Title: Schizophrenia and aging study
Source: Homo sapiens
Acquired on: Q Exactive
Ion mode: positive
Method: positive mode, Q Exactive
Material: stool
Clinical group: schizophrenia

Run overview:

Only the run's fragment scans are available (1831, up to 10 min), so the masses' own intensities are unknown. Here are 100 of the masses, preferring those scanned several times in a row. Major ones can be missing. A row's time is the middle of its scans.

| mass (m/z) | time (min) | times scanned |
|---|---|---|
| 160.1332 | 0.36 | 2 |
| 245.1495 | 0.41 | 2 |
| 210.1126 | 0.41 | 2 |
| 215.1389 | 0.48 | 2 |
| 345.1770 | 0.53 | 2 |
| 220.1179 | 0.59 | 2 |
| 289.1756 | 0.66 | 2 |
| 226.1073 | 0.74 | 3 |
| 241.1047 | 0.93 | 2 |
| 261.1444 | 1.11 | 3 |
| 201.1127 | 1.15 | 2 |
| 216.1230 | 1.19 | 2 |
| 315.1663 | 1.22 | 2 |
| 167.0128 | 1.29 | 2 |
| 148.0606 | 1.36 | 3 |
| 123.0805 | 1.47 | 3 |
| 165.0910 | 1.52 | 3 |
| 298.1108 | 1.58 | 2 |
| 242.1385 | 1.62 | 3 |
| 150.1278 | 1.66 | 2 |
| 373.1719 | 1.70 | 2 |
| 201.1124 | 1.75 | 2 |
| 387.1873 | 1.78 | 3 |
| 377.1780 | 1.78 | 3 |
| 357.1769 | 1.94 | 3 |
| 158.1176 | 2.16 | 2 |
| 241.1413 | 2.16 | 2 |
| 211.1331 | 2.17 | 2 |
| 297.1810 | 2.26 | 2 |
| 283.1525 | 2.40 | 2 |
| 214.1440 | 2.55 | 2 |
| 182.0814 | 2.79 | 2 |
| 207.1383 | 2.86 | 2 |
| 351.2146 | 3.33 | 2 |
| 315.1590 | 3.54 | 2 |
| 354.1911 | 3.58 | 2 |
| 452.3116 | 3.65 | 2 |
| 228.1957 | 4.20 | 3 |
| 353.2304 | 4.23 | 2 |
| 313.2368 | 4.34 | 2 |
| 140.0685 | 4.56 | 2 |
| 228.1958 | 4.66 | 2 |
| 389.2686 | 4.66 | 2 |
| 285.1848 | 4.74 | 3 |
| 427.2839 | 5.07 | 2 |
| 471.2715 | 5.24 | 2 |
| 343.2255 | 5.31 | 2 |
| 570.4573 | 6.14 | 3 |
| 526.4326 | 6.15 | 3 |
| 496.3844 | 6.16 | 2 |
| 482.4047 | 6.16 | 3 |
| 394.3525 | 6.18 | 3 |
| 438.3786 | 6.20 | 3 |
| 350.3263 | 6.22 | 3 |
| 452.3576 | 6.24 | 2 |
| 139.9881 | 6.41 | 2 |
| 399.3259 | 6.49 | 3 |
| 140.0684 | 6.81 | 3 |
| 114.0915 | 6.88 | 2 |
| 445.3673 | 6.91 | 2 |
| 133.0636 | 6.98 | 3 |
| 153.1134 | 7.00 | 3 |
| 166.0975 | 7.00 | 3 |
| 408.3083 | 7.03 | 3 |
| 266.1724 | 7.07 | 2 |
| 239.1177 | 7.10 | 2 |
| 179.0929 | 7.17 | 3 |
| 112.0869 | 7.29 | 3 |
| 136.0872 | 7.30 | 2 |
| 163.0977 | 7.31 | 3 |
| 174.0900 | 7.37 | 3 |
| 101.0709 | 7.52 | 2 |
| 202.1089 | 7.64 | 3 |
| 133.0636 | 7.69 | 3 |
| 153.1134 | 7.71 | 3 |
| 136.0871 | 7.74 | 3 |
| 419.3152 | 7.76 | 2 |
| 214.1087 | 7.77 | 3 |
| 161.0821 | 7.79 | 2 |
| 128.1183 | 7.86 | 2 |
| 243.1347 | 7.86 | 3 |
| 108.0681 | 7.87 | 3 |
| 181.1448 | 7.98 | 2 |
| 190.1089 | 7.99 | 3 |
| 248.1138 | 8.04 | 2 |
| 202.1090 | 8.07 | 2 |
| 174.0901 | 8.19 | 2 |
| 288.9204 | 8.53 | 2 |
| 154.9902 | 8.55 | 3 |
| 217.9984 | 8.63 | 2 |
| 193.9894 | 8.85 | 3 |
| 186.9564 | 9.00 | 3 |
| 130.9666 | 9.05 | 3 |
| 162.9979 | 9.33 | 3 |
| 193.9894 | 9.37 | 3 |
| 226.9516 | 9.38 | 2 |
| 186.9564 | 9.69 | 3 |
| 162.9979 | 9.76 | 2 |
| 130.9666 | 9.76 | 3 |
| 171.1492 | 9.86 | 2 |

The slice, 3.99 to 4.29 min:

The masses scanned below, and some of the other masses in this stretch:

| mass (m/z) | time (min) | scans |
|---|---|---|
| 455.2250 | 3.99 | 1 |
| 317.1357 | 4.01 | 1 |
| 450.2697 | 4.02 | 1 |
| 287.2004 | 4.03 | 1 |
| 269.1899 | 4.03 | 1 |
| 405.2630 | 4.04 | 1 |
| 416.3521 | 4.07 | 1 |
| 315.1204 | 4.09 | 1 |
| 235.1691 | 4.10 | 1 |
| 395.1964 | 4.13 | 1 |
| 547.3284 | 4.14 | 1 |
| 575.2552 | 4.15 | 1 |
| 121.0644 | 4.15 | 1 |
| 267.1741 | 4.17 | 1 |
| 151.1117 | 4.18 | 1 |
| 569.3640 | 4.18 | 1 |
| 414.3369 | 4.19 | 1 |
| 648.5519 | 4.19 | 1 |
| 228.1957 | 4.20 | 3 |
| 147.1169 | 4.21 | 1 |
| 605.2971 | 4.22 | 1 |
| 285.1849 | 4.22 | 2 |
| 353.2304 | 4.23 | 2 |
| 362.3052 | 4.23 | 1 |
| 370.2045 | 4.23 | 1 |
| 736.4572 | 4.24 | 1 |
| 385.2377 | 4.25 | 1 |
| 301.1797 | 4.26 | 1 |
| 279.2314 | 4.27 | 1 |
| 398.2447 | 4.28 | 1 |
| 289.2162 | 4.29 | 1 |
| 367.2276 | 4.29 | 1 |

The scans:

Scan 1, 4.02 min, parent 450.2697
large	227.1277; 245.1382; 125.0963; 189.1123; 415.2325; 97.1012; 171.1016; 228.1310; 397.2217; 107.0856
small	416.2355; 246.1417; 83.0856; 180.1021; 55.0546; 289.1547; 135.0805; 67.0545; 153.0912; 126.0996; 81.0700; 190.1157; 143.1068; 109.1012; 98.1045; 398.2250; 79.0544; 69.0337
Tentative composition C21H40NO9+.
Peaks: 55.0546: C4H7+; 67.0545: C5H7+; 81.0700: C6H9+; 83.0856: C6H11+; 97.1012: C7H13+; 107.0856: C8H11+; 125.0963: C8H13O+; 135.0805: C9H11O+; 153.0912: C9H13O2+; 171.1016: C9H15O3+; 180.1021: C10H14NO2+; 189.1123: C9H17O4+; 227.1277: C12H19O4+; 245.1382: C12H21O5+; 397.2217: C21H33O7+ (2 H2O + NH3 lost); 415.2325: C21H35O8+ (H2O + NH3 lost)

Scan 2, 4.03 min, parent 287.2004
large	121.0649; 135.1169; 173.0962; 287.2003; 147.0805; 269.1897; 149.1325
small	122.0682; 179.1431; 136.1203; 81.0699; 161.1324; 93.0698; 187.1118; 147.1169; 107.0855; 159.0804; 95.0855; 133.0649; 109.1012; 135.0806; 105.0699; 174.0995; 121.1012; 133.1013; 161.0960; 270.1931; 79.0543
Ion C19H27O2+, likely [M+H]+ of C19H26O2; structure open.
Peaks: 81.0699: C6H9+; 93.0698: C7H9+ (C12H18O2 lost); 95.0855: C7H11+ (C12H16O2 lost); 107.0855: C8H11+ (C11H16O2 lost); 109.1012: C8H13+ (C11H14O2 lost); 121.0649: C8H9O+ (C11H18O lost); 133.0649: C9H9O+ (C10H18O lost); 135.1169: C10H15+ (C9H12O2 lost); 147.0805: C10H11O+ (C9H16O lost); 147.1169: C11H15+ (C8H12O2 lost); 149.1325: C11H17+ (C8H10O2 lost); 159.0804: C11H11O+ (C8H16O lost); 161.1324: C12H17+ (C7H10O2 lost); 173.0962: C12H13O+ (C7H14O lost); 179.1431: C12H19O+ (C7H8O lost); 187.1118: C13H15O+ (C6H12O lost); 269.1897: C19H25O+ (H2O lost); 287.2003: precursor
Possible structures for C19H26O2 [M+H]+ (probability): 0.12 Boldenone, CC12C=CC(=O)C=C1CCC1C2CCC2(C)C(O)CCC12; 0.06 CC12CCCC1C1CCC3=CC(=O)C=CC3(CO)C1CC2; 0.04 CC12CCC3C(CCC4=CC(=O)C=CC43C)C1CC(O)C2; 0.04 CC12C=CC(=O)C=C1CCC1C3CCCC3(CO)CCC12; 0.74 not listed

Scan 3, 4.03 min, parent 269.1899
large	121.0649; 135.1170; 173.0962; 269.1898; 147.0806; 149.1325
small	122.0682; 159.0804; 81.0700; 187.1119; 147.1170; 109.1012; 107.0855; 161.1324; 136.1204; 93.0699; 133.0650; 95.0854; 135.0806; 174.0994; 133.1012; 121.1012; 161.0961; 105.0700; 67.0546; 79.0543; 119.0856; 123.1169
Comes out with scan 2, and together they fit one molecule, C19H26O2, as [M+H]+ there and [M+H-H2O]+ here. So this ion is probably C19H25O+.
Peaks: 81.0700: C6H9+ (C13H16O lost); 93.0699: C7H9+ (C12H16O lost); 95.0854: C7H11+ (C12H14O lost); 107.0855: C8H11+ (C11H14O lost); 109.1012: C8H13+ (C11H12O lost); 121.0649: C8H9O+ (C11H16 lost); 133.0650: C9H9O+ (C10H16 lost); 133.1012: C10H13+ (C9H12O lost); 135.0806: C9H11O+ (C10H14 lost); 135.1170: C10H15+ (C9H10O lost); 147.0806: C10H11O+ (C9H14 lost); 147.1170: C11H15+ (C8H10O lost); 149.1325: C11H17+ (C8H8O lost); 159.0804: C11H11O+ (C8H14 lost); 161.1324: C12H17+ (C7H8O lost); 173.0962: C12H13O+ (C7H12 lost); 187.1119: C13H15O+ (C6H10 lost); 269.1898: precursor

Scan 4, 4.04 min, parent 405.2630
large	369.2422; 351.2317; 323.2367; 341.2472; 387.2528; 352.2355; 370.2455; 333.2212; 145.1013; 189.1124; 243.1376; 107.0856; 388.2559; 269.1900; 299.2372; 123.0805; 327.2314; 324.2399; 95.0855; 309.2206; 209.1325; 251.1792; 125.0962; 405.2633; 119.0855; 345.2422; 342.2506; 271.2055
Composition C24H37O5+; not identified further. Class: Steroids and steroid derivatives.
Peaks: 95.0855: C7H11+; 107.0856: C8H11+; 119.0855: C9H11+; 123.0805: C8H11O+; 125.0962: C8H13O+; 145.1013: C11H13+; 189.1124: C9H17O4+; 209.1325: C16H17+; 243.1376: C16H19O2+ (C8H18O3 lost); 269.1900: C19H25O+ (C5H12O4 lost); 271.2055: C19H27O+ (C5H10O4 lost); 299.2372: C21H31O+ (C3H6O4 lost); 309.2206: C22H29O+; 323.2367: C23H31O+; 327.2314: C22H31O2+ (C2H6O3 lost); 333.2212: C24H29O+; 341.2472: C23H33O2+ (CH2O2 + H2O lost); 345.2422: C22H33O3+ (C2H4O2 lost); 351.2317: C24H31O2+ (3 H2O lost); 369.2422: C24H33O3+ (2 H2O lost); 387.2528: C24H35O4+ (H2O lost); 405.2633: precursor

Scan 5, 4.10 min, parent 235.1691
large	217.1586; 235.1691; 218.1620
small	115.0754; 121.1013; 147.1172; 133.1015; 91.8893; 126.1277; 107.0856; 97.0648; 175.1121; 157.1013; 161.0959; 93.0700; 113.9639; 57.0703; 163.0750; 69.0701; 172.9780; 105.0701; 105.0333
Composition C15H23O2+; not identified further.
Peaks: 217.1586: C15H21O+ (H2O lost); 235.1691: precursor

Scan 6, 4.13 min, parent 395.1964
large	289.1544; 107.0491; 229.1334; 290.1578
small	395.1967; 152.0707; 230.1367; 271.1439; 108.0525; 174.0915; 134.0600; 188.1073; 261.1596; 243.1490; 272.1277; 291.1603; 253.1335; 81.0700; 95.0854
Ion C23H27N2O4+, likely [M+H]+ of C23H26N2O4; structure open.
Peaks: 107.0491: C7H7O+; 152.0707: C8H10NO2+; 229.1334: C14H17N2O+ (C9H10O3 lost); 271.1439: C16H19N2O2+ (C7H8O2 lost); 289.1544: C16H21N2O3+ (C7H6O lost); 395.1967: precursor

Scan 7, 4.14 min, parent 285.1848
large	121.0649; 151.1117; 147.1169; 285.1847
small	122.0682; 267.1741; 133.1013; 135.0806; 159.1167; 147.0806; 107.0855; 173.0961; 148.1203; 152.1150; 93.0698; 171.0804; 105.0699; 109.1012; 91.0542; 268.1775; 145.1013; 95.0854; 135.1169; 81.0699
Androsta-1,4-Dien-3,17-Dione, C19H24O2, [M+H]+, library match (level 2). SMILES CC12C=CC(=O)C=C1CCC1C2CCC2(C)C(=O)CCC12. Class: Lipids and lipid-like molecules / Steroids and steroid derivatives.
Peaks: 91.0542: C7H7+ (C12H18O2 lost); 93.0698: C7H9+ (C12H16O2 lost); 107.0855: C8H11+ (C11H14O2 lost); 109.1012: C8H13+ (C11H12O2 lost); 121.0649: C8H9O+ (C11H16O lost); 133.1013: C10H13+ (C9H12O2 lost); 135.0806: C9H11O+ (C10H14O lost); 135.1169: C10H15+ (C9H10O2 lost); 145.1013: C11H13+ (C8H12O2 lost); 147.0806: C10H11O+ (C9H14O lost); 147.1169: C11H15+ (C8H10O2 lost); 151.1117: C10H15O+ (C9H10O lost); 159.1167: C12H15+ (C7H10O2 lost); 171.0804: C12H11O+ (C7H14O lost); 173.0961: C12H13O+ (C7H12O lost); 267.1741: C19H23O+ (H2O lost); 285.1847: precursor

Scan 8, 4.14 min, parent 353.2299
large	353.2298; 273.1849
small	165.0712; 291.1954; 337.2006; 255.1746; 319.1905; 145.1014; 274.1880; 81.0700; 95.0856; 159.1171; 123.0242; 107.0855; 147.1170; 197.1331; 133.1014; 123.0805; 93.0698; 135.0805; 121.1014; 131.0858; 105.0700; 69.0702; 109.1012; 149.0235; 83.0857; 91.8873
Tentative composition C18H34NaO5+. This scan alone may not settle the call.

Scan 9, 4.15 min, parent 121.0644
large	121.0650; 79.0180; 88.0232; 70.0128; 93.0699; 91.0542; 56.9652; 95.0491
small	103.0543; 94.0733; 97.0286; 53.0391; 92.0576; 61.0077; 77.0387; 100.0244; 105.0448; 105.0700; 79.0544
Composition C8H9O+; not identified further.
Peaks: 79.0180: C5H3O+ (C3H6 lost); 91.0542: C7H7+ (CH2O lost); 93.0699: C7H9+ (CO lost); 95.0491: C6H7O+ (C2H2 lost); 121.0650: precursor

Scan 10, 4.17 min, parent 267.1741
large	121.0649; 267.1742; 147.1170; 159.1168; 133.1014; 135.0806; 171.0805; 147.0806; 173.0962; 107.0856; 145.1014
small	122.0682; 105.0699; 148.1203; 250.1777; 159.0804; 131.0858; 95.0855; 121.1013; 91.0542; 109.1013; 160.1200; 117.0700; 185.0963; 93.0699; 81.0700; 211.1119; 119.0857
Comes out with scan 7, and the two masses fit one molecule, C19H24O2, as [M+H]+ there and [M+H-H2O]+ here. That would make the ion C19H23O+.
Peaks: 81.0700: C6H9+ (C13H14O lost); 91.0542: C7H7+ (C12H16O lost); 93.0699: C7H9+ (C12H14O lost); 95.0855: C7H11+ (C12H12O lost); 105.0699: C8H9+ (C11H14O lost); 107.0856: C8H11+ (C11H12O lost); 109.1013: C8H13+ (C11H10O lost); 117.0700: C9H9+ (C10H14O lost); 121.0649: C8H9O+ (C11H14 lost); 121.1013: C9H13+ (C10H10O lost); 131.0858: C10H11+ (C9H12O lost); 133.1014: C10H13+ (C9H10O lost); 135.0806: C9H11O+ (C10H12 lost); 145.1014: C11H13+ (C8H10O lost); 147.0806: C10H11O+ (C9H12 lost); 147.1170: C11H15+ (C8H8O lost); 159.0804: C11H11O+ (C8H12 lost); 159.1168: C12H15+ (C7H8O lost); 171.0805: C12H11O+ (C7H12 lost); 173.0962: C12H13O+ (C7H10 lost); 185.0963: C13H13O+ (C6H10 lost); 267.1742: precursor

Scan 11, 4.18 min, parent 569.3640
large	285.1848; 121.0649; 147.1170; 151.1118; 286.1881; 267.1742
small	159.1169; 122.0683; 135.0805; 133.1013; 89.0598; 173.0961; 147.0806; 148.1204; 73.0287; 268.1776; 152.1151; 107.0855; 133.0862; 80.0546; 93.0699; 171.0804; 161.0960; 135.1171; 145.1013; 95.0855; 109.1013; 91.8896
Comes out with scan 7, and together they fit one molecule, C19H24O2, as [M+H]+ there and [2M+H]+ here. That would make the ion C38H49O4+.
Peaks: 121.0649: C8H9O+; 133.1013: C10H13+; 135.0805: C9H11O+; 147.1170: C11H15+; 151.1118: C10H15O+; 159.1169: C12H15+; 267.1742: C19H23O+; 285.1848: C19H25O2+

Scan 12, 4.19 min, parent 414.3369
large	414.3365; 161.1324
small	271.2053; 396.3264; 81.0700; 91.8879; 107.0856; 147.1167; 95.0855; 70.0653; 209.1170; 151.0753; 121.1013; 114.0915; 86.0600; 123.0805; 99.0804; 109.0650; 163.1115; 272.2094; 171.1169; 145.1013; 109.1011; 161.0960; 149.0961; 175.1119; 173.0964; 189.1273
Tentative composition C27H44NO2+.
Peaks: 70.0653: C4H8N+; 81.0700: C6H9+; 86.0600: C4H8NO+; 95.0855: C7H11+; 99.0804: C6H11O+; 107.0856: C8H11+; 109.0650: C7H9O+; 109.1011: C8H13+; 114.0915: C6H12NO+; 121.1013: C9H13+; 123.0805: C8H11O+; 145.1013: C11H13+; 147.1167: C11H15+; 149.0961: C10H13O+; 151.0753: C9H11O2+; 161.0960: C11H13O+; 161.1324: C12H17+; 163.1115: C11H15O+; 171.1169: C13H15+; 173.0964: C12H13O+; 175.1119: C12H15O+; 189.1273: C13H17O+; 271.2053: C19H27O+ (C8H17NO lost); 396.3264: C27H42NO+ (H2O lost); 414.3365: precursor

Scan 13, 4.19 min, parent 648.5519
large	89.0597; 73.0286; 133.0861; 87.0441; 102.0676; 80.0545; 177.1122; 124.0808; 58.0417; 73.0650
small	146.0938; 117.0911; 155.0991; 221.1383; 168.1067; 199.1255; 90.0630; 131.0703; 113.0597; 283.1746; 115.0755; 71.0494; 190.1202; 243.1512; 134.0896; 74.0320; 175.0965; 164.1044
By mass alone: 133.0861 C6H13O3+, 117.0911 C6H13O2+, 89.0597 C4H9O2+, 87.0441 C4H7O2+, 73.0650 C4H9O+, 73.0286 C3H5O2+. No confident formula. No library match.

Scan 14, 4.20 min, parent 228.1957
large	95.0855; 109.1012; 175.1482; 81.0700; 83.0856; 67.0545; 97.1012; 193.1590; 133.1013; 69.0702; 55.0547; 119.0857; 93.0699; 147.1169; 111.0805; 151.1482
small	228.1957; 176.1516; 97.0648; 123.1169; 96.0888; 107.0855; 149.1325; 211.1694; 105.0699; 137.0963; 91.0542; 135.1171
Composition C13H26NO2+; not identified further. Class: Fatty Acyls.
Peaks: 55.0547: C4H7+ (C9H19NO2 lost); 67.0545: C5H7+ (C8H19NO2 lost); 69.0702: C5H9+ (C8H17NO2 lost); 81.0700: C6H9+ (C7H17NO2 lost); 83.0856: C6H11+ (C7H15NO2 lost); 91.0542: C7H7+; 93.0699: C7H9+; 95.0855: C7H11+ (C6H15NO2 lost); 97.0648: C6H9O+ (C7H17NO lost); 97.1012: C7H13+ (C6H13NO2 lost); 105.0699: C8H9+; 107.0855: C8H11+; 109.1012: C8H13+ (C5H13NO2 lost); 111.0805: C7H11O+ (C6H15NO lost); 119.0857: C9H11+; 123.1169: C9H15+ (C4H11NO2 lost); 133.1013: C10H13+; 135.1171: C10H15+; 147.1169: C11H15+; 149.1325: C11H17+; 151.1482: C11H19+ (C2H7NO2 lost); 175.1482: C13H19+ (2 H2O + NH3 lost); 193.1590: C13H21O+ (H2O + NH3 lost); 211.1694: C13H23O2+ (NH3 lost); 228.1957: precursor

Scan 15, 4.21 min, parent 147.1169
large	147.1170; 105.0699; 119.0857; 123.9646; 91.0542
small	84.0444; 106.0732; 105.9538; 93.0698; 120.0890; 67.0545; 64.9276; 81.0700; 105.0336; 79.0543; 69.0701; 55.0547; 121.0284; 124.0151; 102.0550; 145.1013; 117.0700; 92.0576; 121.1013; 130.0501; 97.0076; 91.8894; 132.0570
Composition C11H15+; not identified further.
Peaks: 67.0545: C5H7+ (C6H8 lost); 69.0701: C5H9+ (C6H6 lost); 79.0543: C6H7+ (C5H8 lost); 81.0700: C6H9+ (C5H6 lost); 91.0542: C7H7+ (C4H8 lost); 93.0698: C7H9+ (C4H6 lost); 105.0699: C8H9+ (C3H6 lost); 119.0857: C9H11+ (C2H4 lost); 147.1170: precursor

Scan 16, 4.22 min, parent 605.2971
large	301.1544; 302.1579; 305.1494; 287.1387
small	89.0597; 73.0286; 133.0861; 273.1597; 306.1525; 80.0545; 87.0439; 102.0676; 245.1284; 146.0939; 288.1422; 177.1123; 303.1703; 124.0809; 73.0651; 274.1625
Composition C33H41N4O7+; not identified further. Class: Tetrapyrroles and derivatives.
Peaks: 73.0286: C3H5O2+; 287.1387: C16H19N2O3+; 301.1544: C17H21N2O3+; 305.1494: C16H21N2O4+

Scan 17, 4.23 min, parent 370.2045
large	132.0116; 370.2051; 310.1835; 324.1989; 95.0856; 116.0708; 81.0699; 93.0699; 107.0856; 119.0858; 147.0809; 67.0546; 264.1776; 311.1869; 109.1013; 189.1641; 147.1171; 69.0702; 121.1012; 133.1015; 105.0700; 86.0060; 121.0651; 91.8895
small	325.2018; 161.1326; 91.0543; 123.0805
Ion C19H32NO4S+, likely [M+H]+ of C19H31NO4S; structure open. Class: Carboxylic acids and derivatives.
Peaks: 67.0546: C5H7+; 69.0702: C5H9+; 81.0699: C6H9+; 86.0060: C3H4NS+; 91.0543: C7H7+; 93.0699: C7H9+; 95.0856: C7H11+; 105.0700: C8H9+; 107.0856: C8H11+; 109.1013: C8H13+; 116.0708: C5H10NO2+; 119.0858: C9H11+; 121.0651: C8H9O+; 121.1012: C9H13+; 123.0805: C8H11O+; 132.0116: C4H6NO2S+; 133.1015: C10H13+; 147.0809: C10H11O+; 147.1171: C11H15+; 161.1326: C12H17+; 189.1641: C14H21+ (C5H11NO4S lost); 264.1776: C16H26NS+ (C3H6O4 lost); 310.1835: C17H28NO2S+ (C2H4O2 lost); 324.1989: C18H30NO2S+ (CH2O2 lost); 370.2051: precursor

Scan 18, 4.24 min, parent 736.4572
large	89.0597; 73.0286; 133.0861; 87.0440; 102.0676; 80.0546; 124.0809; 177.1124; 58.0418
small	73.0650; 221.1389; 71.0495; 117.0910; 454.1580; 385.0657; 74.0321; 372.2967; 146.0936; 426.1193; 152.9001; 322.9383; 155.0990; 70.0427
By mass alone: 133.0861 C6H13O3+, 117.0910 C6H13O2+, 89.0597 C4H9O2+, 87.0440 C4H7O2+, 73.0650 C4H9O+, 73.0286 C3H5O2+, 71.0495 C4H7O+. No confident formula. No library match.

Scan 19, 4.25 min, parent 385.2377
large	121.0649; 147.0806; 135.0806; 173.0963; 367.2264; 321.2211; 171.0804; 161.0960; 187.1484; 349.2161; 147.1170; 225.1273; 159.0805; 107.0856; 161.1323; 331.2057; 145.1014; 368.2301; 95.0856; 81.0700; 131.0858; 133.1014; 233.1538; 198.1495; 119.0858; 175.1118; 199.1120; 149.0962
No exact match. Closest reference: prednisolone, CC12C=CC(=O)C=C1CCC1C2C(O)CC2(C)C1CCC2(O)C(=O)CO ([M+H-H2O]+ 343.1904), shifted by +42.0470 (+C3H6). Ion formula C24H33O4+. The link is tentative.
Peaks: 81.0700: C6H9+; 95.0856: C7H11+; 107.0856: C8H11+; 119.0858: C9H11+; 121.0649: C8H9O+; 131.0858: C10H11+; 133.1014: C10H13+; 135.0806: C9H11O+; 145.1014: C11H13+; 147.0806: C10H11O+; 147.1170: C11H15+; 159.0805: C11H11O+; 161.0960: C11H13O+; 161.1323: C12H17+; 171.0804: C12H11O+; 173.0963: C12H13O+; 187.1484: C14H19+ (C10H14O4 lost); 199.1120: C14H15O+ (C10H18O3 lost); 225.1273: C16H17O+ (C8H16O3 lost); 321.2211: C23H29O+ (CH2O2 + H2O lost); 331.2057: C24H27O+ (3 H2O lost); 349.2161: C24H29O2+ (2 H2O lost); 367.2264: C24H31O3+ (H2O lost)

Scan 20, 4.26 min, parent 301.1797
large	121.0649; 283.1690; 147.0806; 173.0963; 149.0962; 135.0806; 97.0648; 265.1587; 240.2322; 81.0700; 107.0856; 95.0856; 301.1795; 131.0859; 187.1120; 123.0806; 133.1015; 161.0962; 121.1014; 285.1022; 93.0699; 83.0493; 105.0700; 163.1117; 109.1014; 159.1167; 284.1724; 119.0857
Composition C19H25O3+; not identified further.
Peaks: 81.0700: C6H9+; 83.0493: C5H7O+; 93.0699: C7H9+; 95.0856: C7H11+; 97.0648: C6H9O+; 105.0700: C8H9+ (C11H16O3 lost); 107.0856: C8H11+ (C11H14O3 lost); 109.1014: C8H13+ (C11H12O3 lost); 119.0857: C9H11+ (C10H14O3 lost); 121.0649: C8H9O+ (C11H16O2 lost); 121.1014: C9H13+ (C10H12O3 lost); 123.0806: C8H11O+ (C11H14O2 lost); 131.0859: C10H11+ (C9H14O3 lost); 133.1015: C10H13+ (C9H12O3 lost); 135.0806: C9H11O+ (C10H14O2 lost); 147.0806: C10H11O+ (C9H14O2 lost); 149.0962: C10H13O+ (C9H12O2 lost); 159.1167: C12H15+ (C7H10O3 lost); 161.0962: C11H13O+ (C8H12O2 lost); 163.1117: C11H15O+ (C8H10O2 lost); 173.0963: C12H13O+ (C7H12O2 lost); 187.1120: C13H15O+ (C6H10O2 lost); 265.1587: C19H21O+ (2 H2O lost); 283.1690: C19H23O2+ (H2O lost); 301.1795: precursor

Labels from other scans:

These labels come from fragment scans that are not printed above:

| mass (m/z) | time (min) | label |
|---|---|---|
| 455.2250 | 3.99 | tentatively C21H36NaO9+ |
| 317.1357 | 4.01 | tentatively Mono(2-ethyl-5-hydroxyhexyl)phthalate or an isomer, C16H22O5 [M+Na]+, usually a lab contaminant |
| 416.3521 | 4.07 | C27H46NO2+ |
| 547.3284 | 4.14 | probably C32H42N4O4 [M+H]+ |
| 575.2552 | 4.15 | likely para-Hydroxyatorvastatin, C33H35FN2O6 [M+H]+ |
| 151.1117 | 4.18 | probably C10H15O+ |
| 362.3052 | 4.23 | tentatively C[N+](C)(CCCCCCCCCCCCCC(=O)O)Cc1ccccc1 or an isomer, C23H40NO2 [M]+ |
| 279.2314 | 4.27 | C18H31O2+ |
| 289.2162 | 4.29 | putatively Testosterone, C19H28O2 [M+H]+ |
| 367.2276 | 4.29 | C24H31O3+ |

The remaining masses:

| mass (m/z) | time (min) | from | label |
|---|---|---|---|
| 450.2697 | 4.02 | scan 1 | tentatively C21H40NO9+ |
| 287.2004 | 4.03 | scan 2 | probably C19H26O2 [M+H]+ |
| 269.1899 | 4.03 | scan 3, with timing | probably [M+H-H2O]+ of the molecule that gives 287.2004 (C19H26O2) |
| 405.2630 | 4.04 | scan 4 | C24H37O5+ |
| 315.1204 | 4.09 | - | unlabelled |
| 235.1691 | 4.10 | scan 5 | C15H23O2+ |
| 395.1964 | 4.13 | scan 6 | probably C23H26N2O4 [M+H]+ |
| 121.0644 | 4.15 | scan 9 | C8H9O+ |
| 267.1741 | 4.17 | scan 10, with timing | probably [M+H-H2O]+ of the molecule that gives 285.1849 (putatively Androsta-1,4-Dien-3,17-Dione) |
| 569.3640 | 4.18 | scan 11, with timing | probably [2M+H]+ of the molecule that gives 285.1849 (putatively Androsta-1,4-Dien-3,17-Dione) |
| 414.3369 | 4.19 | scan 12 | tentatively C27H44NO2+ |
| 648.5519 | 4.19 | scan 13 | unlabelled |
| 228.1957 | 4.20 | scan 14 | C13H26NO2+ |
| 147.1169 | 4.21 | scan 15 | C11H15+ |
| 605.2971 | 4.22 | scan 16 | C33H41N4O7+ |
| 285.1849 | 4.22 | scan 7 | putatively Androsta-1,4-Dien-3,17-Dione, C19H24O2 [M+H]+ |
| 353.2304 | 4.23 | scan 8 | tentatively C18H34NaO5+ |
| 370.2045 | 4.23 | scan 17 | probably C19H31NO4S [M+H]+ |
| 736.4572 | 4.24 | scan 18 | unlabelled |
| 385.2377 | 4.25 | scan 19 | C24H33O4+ |
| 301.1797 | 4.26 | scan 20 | C19H25O3+ |
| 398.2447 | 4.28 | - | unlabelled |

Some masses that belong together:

- At 4.03 min, 2 masses probably come from one molecule, C19H26O2: 287.2004 [M+H]+ and 269.1899 [M+H-H2O]+.
- At 4.22 min, 3 masses probably come from one molecule, putatively Androsta-1,4-Dien-3,17-Dione (C19H24O2): 285.1849 [M+H]+, 267.1741 [M+H-H2O]+ and 569.3640 [2M+H]+.